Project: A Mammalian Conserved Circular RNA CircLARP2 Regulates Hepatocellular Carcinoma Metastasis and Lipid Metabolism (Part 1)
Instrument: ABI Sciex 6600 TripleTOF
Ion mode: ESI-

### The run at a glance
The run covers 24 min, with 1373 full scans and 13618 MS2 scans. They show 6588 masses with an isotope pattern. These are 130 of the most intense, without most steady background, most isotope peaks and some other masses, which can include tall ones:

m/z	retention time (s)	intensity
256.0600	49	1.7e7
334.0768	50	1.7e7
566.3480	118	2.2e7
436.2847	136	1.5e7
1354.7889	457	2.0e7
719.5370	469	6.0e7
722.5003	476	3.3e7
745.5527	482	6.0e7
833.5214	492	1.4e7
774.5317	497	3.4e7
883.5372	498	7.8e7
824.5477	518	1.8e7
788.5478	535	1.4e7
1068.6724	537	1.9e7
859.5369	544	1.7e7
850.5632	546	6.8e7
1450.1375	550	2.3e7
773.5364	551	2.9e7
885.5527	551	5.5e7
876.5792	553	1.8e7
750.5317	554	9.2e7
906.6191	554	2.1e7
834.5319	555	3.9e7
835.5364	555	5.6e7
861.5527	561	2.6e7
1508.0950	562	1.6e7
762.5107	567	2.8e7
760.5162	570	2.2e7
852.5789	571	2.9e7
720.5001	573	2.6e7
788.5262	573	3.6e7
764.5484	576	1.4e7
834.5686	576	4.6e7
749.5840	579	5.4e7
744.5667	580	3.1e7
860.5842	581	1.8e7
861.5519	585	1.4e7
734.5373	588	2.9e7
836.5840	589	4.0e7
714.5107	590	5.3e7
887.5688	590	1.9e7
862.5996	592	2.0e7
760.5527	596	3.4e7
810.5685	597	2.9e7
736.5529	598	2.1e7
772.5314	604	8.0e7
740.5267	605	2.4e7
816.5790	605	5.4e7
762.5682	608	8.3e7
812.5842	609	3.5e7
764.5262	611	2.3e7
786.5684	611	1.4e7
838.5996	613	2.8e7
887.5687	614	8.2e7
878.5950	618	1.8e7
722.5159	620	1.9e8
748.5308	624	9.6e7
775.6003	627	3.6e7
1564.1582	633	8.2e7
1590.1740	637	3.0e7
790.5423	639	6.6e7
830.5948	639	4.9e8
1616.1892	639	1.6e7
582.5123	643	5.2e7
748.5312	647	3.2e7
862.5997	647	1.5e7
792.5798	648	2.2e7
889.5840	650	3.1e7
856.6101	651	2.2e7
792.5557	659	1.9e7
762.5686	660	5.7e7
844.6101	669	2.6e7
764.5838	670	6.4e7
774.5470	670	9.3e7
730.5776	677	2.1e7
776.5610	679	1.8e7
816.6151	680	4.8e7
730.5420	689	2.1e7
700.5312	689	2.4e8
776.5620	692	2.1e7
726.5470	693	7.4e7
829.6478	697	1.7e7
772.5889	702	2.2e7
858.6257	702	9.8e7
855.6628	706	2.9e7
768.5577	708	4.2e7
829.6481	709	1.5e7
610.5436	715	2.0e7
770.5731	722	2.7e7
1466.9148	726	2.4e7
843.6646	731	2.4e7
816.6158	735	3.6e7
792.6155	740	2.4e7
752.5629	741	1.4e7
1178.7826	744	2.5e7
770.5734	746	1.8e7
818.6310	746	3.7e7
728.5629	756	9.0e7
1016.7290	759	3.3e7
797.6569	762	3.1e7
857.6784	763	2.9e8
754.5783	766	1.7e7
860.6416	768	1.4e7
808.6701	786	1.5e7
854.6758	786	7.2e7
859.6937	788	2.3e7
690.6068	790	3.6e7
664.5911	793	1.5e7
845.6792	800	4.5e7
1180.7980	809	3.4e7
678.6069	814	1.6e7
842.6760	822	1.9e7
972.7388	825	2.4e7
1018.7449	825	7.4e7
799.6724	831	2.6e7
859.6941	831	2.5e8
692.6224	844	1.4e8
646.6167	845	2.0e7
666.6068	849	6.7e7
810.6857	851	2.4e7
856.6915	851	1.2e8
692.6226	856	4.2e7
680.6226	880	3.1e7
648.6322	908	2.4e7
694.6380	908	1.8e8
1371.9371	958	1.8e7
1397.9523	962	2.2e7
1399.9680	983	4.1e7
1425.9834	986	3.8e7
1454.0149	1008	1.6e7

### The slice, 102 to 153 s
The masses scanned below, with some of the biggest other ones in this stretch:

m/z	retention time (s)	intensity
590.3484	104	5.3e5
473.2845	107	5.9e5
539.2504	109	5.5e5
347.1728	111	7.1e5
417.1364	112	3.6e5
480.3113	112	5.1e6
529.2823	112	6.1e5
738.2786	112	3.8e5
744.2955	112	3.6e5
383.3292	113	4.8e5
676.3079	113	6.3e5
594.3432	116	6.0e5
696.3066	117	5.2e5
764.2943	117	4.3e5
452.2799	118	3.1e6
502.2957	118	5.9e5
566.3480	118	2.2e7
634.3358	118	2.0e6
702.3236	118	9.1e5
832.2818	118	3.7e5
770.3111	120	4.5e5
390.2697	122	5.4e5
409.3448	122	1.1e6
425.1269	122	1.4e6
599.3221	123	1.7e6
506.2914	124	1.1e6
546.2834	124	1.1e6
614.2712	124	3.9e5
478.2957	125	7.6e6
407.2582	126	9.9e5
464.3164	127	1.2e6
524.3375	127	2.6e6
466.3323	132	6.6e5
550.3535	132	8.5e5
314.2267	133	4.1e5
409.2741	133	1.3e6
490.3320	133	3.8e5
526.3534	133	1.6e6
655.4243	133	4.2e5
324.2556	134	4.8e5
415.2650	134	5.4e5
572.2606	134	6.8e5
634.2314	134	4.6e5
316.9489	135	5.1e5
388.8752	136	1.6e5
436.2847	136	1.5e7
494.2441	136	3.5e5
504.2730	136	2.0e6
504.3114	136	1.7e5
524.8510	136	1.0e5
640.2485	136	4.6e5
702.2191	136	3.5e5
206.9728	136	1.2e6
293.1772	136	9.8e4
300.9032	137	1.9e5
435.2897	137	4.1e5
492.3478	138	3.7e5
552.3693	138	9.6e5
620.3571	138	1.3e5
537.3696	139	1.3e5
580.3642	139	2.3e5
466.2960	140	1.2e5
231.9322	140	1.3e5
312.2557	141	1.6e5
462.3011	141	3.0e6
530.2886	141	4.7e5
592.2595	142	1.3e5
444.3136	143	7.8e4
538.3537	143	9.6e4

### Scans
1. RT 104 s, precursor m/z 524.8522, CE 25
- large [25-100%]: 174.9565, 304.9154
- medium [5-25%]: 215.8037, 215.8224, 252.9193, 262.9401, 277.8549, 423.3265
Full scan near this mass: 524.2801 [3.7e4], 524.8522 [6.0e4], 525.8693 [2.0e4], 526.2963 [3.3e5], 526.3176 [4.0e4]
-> Likely inorganic or metal-containing ion. A better scan would help confirm this.

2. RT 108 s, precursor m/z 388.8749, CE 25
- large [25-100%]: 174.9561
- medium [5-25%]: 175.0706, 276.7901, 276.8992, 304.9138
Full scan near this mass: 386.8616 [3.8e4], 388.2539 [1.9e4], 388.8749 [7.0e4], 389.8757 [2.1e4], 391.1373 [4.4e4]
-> Likely inorganic or metal-containing ion.

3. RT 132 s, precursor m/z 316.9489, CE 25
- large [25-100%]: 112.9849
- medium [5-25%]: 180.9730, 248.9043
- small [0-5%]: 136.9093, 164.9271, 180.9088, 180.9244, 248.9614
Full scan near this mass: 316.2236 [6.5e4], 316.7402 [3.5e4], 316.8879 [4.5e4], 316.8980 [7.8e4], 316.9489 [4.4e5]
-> Likely inorganic or metal-containing ion.

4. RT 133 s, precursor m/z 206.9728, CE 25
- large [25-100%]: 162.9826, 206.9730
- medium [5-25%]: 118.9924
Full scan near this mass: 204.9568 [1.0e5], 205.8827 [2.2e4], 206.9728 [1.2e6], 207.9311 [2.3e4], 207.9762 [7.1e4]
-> Likely inorganic or metal-containing ion. A better scan would help confirm this.

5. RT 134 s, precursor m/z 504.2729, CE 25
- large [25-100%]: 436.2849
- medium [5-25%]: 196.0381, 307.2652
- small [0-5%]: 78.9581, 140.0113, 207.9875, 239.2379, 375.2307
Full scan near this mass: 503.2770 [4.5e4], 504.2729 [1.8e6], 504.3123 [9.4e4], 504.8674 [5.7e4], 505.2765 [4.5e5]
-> Likely the lipid LPE O-16:1 (C21H44NO6P, [M-H+HCOONa]-). Another ion of the same compound would help confirm this.
Fragment ions:
- m/z 436.2849 C21H43NO6P- (CHNaO2 lost)
- m/z 307.2652 C20H35O2-

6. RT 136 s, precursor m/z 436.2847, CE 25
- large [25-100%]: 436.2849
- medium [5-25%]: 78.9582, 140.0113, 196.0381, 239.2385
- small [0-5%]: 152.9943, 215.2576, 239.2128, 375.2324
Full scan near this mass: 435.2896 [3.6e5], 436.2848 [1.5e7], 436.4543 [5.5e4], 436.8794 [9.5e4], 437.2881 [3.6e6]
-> Appears at about the same time as scan 5, and together they fit one molecule, C21H44NO6P, as [M-H+HCOONa]- there and [M-H]- here. So this ion is probably C21H43NO6P-.
Fragment ions:
- m/z 436.2849 precursor
- m/z 375.2324 C19H36O5P- (C2H7NO lost)
- m/z 239.2385 C16H31O- (C5H12NO5P lost)
- m/z 196.0381 C5H11NO5P-
- m/z 140.0113 C2H7NO4P-

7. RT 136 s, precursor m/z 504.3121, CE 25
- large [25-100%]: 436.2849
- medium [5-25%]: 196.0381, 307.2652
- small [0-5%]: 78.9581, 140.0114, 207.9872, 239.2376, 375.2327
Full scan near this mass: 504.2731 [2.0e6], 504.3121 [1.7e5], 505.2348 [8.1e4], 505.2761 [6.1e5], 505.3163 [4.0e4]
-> C25H47NO7P-; most likely C25H48NO7P as [M-H]-. No structure assigned. Likely class: Glycerophospholipids. The spectrum may be mixed.
Fragment ions:
- m/z 436.2849 C21H43NO6P- (C4H4O lost)
- m/z 307.2652 C20H35O2- (C5H12NO5P lost)
- m/z 196.0381 C5H11NO5P-
- m/z 140.0114 C2H7NO4P-

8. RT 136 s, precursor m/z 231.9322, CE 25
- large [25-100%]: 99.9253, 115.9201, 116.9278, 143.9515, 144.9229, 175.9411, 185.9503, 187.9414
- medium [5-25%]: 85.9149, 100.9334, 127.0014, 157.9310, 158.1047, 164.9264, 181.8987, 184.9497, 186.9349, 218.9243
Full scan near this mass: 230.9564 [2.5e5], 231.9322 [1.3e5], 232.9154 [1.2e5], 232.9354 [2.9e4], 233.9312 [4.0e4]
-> Likely inorganic or metal-containing ion.

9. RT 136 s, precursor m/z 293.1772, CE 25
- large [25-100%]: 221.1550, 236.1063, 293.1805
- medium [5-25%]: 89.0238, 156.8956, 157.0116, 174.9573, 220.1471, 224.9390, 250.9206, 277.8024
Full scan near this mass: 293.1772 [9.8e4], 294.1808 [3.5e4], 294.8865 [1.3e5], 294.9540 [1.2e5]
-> Ranked ion formulas (unconfirmed): C17H25O4-, score 0.74. The first would be C15H22O2 as [M+CH3COO]-. Assuming C17H25O4-: fragment formulas: 221.1550 C14H21O2-, 89.0238 C3H5O3-.

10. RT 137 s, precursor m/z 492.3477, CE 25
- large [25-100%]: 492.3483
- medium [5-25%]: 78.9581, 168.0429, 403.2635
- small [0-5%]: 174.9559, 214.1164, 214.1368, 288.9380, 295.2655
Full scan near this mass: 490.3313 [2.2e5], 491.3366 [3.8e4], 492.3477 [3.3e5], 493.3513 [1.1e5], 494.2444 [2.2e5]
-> Best ion formula, uncertain: C25H51NO6P-.
Candidates for C25H52NO6P [M-H]-, with the chance of each:
- CCCCCCCCC=CCCCCCCCCOCC(O)COP(=O)(O)OCCN(C)C, p=0.25
- other, p=0.75
Fragment ions:
- m/z 492.3483 precursor
- m/z 403.2635 C21H40O5P- (C4H11NO lost)
- m/z 295.2655 C19H35O2- (C6H16NO4P lost)
- m/z 168.0429 C4H11NO4P-

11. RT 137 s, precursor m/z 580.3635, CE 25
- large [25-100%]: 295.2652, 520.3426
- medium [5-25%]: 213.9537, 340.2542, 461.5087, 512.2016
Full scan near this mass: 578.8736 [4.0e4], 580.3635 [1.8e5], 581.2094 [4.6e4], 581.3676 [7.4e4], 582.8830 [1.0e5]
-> Fragments are those of a lysophosphatidylcholine. Mass fits LPC 19:1, C27H54NO7P, as [M+HCOO]-. Double-bond position and branching are not determined.
Fragment ions:
- m/z 520.3426 C26H51NO7P- (C2H4O2 lost)
- m/z 295.2652 C19H35O2-

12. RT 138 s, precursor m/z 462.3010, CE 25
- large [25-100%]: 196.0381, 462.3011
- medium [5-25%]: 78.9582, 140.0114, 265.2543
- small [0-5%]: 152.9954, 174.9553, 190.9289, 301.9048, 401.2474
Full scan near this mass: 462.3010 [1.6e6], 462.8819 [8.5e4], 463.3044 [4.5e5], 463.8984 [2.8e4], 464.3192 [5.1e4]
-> Composition C23H45NO6P-; not identified further. Likely class: Glycerophospholipids.
Fragment ions:
- m/z 462.3011 precursor
- m/z 401.2474 C21H38O5P- (C2H7NO lost)
- m/z 265.2543 C18H33O- (C5H12NO5P lost)
- m/z 196.0381 C5H11NO5P-
- m/z 140.0114 C2H7NO4P-

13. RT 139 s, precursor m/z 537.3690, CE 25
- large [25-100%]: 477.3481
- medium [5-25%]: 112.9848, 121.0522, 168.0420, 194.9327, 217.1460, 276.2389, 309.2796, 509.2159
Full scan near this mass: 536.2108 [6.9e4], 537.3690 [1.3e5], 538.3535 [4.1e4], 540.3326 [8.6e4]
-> Neutral losses: C2H4O2 to 477.3481.

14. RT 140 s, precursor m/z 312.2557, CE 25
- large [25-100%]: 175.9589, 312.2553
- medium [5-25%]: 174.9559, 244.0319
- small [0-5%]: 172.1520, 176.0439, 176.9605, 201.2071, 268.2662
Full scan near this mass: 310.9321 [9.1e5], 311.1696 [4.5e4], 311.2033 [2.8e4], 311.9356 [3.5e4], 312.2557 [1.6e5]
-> Best ion formula, uncertain: C18H34NO3-.

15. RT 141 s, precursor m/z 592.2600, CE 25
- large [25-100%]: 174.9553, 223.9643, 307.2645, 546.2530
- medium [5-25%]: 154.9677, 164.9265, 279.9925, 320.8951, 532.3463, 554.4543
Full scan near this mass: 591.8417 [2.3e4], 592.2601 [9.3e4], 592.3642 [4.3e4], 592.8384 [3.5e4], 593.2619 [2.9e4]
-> Ranked ion formulas (unconfirmed): C33H39ClN3O5-, score 0.11. Neutral losses: CH2O2 to 546.2530.

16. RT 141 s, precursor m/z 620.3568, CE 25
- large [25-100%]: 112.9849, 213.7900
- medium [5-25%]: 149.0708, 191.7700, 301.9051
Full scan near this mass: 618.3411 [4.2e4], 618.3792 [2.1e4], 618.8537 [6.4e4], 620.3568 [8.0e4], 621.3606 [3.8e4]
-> Best ion formula, uncertain: C28H56NNaO10P-. Another ion of the same compound would help confirm this.

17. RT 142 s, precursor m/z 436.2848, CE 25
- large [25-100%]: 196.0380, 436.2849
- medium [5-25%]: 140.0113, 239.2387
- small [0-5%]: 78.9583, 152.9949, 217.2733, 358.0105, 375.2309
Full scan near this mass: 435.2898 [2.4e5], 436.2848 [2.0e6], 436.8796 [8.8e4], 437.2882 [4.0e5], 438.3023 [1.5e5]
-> Elutes with scan 5, and together they fit one molecule, C21H44NO6P, as [M-H+HCOONa]- there and [M-H]- here. The ion is then C21H43NO6P-.
Fragment ions:
- m/z 436.2849 precursor
- m/z 375.2309 C19H36O5P- (C2H7NO lost)
- m/z 239.2387 C16H31O- (C5H12NO5P lost)
- m/z 196.0380 C5H11NO5P-
- m/z 140.0113 C2H7NO4P-

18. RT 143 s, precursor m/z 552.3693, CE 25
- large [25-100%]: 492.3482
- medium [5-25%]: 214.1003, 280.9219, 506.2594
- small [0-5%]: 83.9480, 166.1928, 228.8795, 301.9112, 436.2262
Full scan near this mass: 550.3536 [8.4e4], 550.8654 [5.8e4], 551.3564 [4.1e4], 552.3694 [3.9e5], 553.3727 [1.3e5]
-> Composition C27H55NO8P-; not identified further.
Fragment ions:
- m/z 492.3482 C25H51NO6P- (C2H4O2 lost)

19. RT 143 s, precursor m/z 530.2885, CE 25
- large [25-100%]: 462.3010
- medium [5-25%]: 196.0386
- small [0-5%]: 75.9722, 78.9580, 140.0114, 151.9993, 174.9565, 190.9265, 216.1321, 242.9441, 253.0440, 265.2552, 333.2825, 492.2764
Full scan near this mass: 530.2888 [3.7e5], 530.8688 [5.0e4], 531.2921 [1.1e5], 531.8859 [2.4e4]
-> Best ion formula, uncertain: C24H46NNaO8P-. Another ion of the same compound would help confirm this.
Fragment ions:
- m/z 462.3010 C23H45NO6P- (CHNaO2 lost)

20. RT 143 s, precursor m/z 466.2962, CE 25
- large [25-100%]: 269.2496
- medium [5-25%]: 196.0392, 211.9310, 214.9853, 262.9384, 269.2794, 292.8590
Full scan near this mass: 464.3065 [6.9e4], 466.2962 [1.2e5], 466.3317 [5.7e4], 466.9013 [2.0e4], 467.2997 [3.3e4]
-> LPE 17:0, C22H46NO7P, [M-H]-; lysophosphatidylethanolamine by its class-specific fragments.
Fragment ions:
- m/z 269.2496 C17H33O2- (C5H12NO5P lost)
- m/z 196.0392 C5H11NO5P-

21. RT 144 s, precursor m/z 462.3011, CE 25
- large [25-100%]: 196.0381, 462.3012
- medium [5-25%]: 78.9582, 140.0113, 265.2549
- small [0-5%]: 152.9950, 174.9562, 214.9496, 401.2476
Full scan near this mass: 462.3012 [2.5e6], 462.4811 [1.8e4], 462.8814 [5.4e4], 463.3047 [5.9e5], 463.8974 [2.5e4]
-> Composition C23H45NO6P-; not identified further. Likely class: Glycerophospholipids.
Fragment ions:
- m/z 462.3012 precursor
- m/z 401.2476 C21H38O5P- (C2H7NO lost)
- m/z 265.2549 C18H33O- (C5H12NO5P lost)
- m/z 196.0381 C5H11NO5P-
- m/z 140.0113 C2H7NO4P-

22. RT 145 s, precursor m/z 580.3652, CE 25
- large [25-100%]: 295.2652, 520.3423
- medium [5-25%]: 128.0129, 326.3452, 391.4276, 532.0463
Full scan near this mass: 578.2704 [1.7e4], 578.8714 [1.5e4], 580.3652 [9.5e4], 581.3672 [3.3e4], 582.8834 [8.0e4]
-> [M+HCOO]- of LPC 19:1, C27H54NO7P (rule-based lipid annotation).
Fragment ions:
- m/z 520.3423 C26H51NO7P- (C2H4O2 lost)
- m/z 295.2652 C19H35O2-
- m/z 128.0129 CH7NO4P-

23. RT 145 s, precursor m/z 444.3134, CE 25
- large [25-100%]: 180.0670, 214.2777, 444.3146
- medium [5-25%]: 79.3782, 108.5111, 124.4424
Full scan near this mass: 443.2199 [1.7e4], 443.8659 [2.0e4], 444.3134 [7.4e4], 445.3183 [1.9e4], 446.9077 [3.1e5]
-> Best ion formula, uncertain: C27H42NO4-. A better scan would help confirm this.

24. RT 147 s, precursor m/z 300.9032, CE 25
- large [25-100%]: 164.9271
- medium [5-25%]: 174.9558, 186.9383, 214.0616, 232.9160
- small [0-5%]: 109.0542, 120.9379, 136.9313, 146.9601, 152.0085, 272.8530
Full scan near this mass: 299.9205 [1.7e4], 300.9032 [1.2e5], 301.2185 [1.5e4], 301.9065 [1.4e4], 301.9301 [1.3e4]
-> Likely inorganic or metal-containing ion.

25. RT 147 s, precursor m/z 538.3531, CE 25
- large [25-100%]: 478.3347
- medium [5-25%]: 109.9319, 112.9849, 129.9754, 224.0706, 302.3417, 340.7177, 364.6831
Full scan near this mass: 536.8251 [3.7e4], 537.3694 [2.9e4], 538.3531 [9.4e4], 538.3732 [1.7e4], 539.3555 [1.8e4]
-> Composition C26H53NO8P-; not identified further. A better scan would help confirm this.

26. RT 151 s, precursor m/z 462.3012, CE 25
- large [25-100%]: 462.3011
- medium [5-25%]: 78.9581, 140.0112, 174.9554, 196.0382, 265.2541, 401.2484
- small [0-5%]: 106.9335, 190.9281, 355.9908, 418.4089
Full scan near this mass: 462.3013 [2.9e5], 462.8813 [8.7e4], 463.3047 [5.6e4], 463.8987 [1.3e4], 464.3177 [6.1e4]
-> Composition C23H45NO6P-; not identified further. Likely class: Glycerophospholipids.
Fragment ions:
- m/z 462.3011 precursor
- m/z 401.2484 C21H38O5P- (C2H7NO lost)
- m/z 265.2541 C18H33O- (C5H12NO5P lost)
- m/z 196.0382 C5H11NO5P-

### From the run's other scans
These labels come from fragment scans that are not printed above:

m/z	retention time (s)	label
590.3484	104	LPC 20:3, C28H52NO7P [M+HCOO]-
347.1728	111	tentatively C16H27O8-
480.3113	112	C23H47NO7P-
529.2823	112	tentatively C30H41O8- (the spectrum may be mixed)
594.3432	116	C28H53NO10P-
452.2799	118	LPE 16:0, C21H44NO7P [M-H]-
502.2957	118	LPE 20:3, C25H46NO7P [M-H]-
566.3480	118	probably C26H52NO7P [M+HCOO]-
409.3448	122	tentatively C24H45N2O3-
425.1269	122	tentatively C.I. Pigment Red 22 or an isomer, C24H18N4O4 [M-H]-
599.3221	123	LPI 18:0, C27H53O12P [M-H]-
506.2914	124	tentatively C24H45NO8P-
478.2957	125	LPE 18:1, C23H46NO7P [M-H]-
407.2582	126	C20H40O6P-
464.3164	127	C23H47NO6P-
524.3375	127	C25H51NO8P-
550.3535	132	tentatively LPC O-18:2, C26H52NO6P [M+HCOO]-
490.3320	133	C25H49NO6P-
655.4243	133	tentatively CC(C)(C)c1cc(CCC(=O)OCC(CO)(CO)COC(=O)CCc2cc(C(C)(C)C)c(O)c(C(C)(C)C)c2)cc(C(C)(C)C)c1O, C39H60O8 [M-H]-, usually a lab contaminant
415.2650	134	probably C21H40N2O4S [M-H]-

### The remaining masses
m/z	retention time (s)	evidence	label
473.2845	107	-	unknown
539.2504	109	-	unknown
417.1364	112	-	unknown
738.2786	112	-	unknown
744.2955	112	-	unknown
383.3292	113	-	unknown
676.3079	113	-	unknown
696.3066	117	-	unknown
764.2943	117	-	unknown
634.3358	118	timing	probably [M+HCOO+HCOONa]- of the molecule that gives 566.3480 (C26H52NO7P)
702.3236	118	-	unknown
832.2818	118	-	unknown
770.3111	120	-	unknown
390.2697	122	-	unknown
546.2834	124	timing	probably [M-H+HCOONa]- of the molecule that gives 478.2957 (LPE 18:1)
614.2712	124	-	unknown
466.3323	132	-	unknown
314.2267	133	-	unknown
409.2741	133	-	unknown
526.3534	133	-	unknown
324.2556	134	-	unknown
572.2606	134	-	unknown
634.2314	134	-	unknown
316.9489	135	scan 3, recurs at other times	probably an inorganic or metal-containing ion (perhaps background, or a peak's tail)
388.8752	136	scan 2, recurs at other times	probably an inorganic or metal-containing ion (perhaps background, or a peak's tail)
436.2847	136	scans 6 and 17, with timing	probably [M-H]- of the molecule that gives 504.2730 (likely LPE O-16:1)
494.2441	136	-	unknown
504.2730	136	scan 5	likely LPE O-16:1, C21H44NO6P [M-H+HCOONa]-
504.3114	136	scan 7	probably C25H48NO7P [M-H]- (the spectrum may be mixed)
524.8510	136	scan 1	probably an inorganic or metal-containing ion
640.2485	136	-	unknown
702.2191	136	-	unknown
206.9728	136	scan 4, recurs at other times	probably an inorganic or metal-containing ion (perhaps background, or a peak's tail)
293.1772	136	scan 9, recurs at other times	unknown (perhaps background, or a peak's tail)
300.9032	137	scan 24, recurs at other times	probably an inorganic or metal-containing ion (perhaps background, or a peak's tail)
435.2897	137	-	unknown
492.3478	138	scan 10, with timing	C25H51NO6P-, probably an in-source fragment of the molecule that gives 552.3693 (C27H55NO8P-)
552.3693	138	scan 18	C27H55NO8P-
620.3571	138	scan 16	tentatively C28H56NNaO10P-
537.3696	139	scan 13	unknown
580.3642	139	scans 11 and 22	LPC 19:1, C27H54NO7P [M+HCOO]-
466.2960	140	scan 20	LPE 17:0, C22H46NO7P [M-H]-
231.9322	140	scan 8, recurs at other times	probably an inorganic or metal-containing ion (perhaps background, or a peak's tail)
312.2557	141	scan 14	tentatively C18H34NO3-
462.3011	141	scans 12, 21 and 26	C23H45NO6P-
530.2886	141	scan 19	tentatively C24H46NNaO8P-
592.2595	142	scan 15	unknown
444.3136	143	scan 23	tentatively C27H42NO4-
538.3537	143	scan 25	probably C26H53NO8P-

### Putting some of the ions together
- At 118 s, 2 masses probably come from one molecule, C26H52NO7P: 566.3480 [M+HCOO]- and 634.3358 [M+HCOO+HCOONa]-.
- At 125 s, 2 masses probably come from one molecule, LPE 18:1 (C23H46NO7P): 478.2957 [M-H]- and 546.2834 [M-H+HCOONa]-.
- At 136 s, 2 masses probably come from one molecule, likely LPE O-16:1 (C21H44NO6P): 504.2730 [M-H+HCOONa]- and 436.2847 [M-H]-.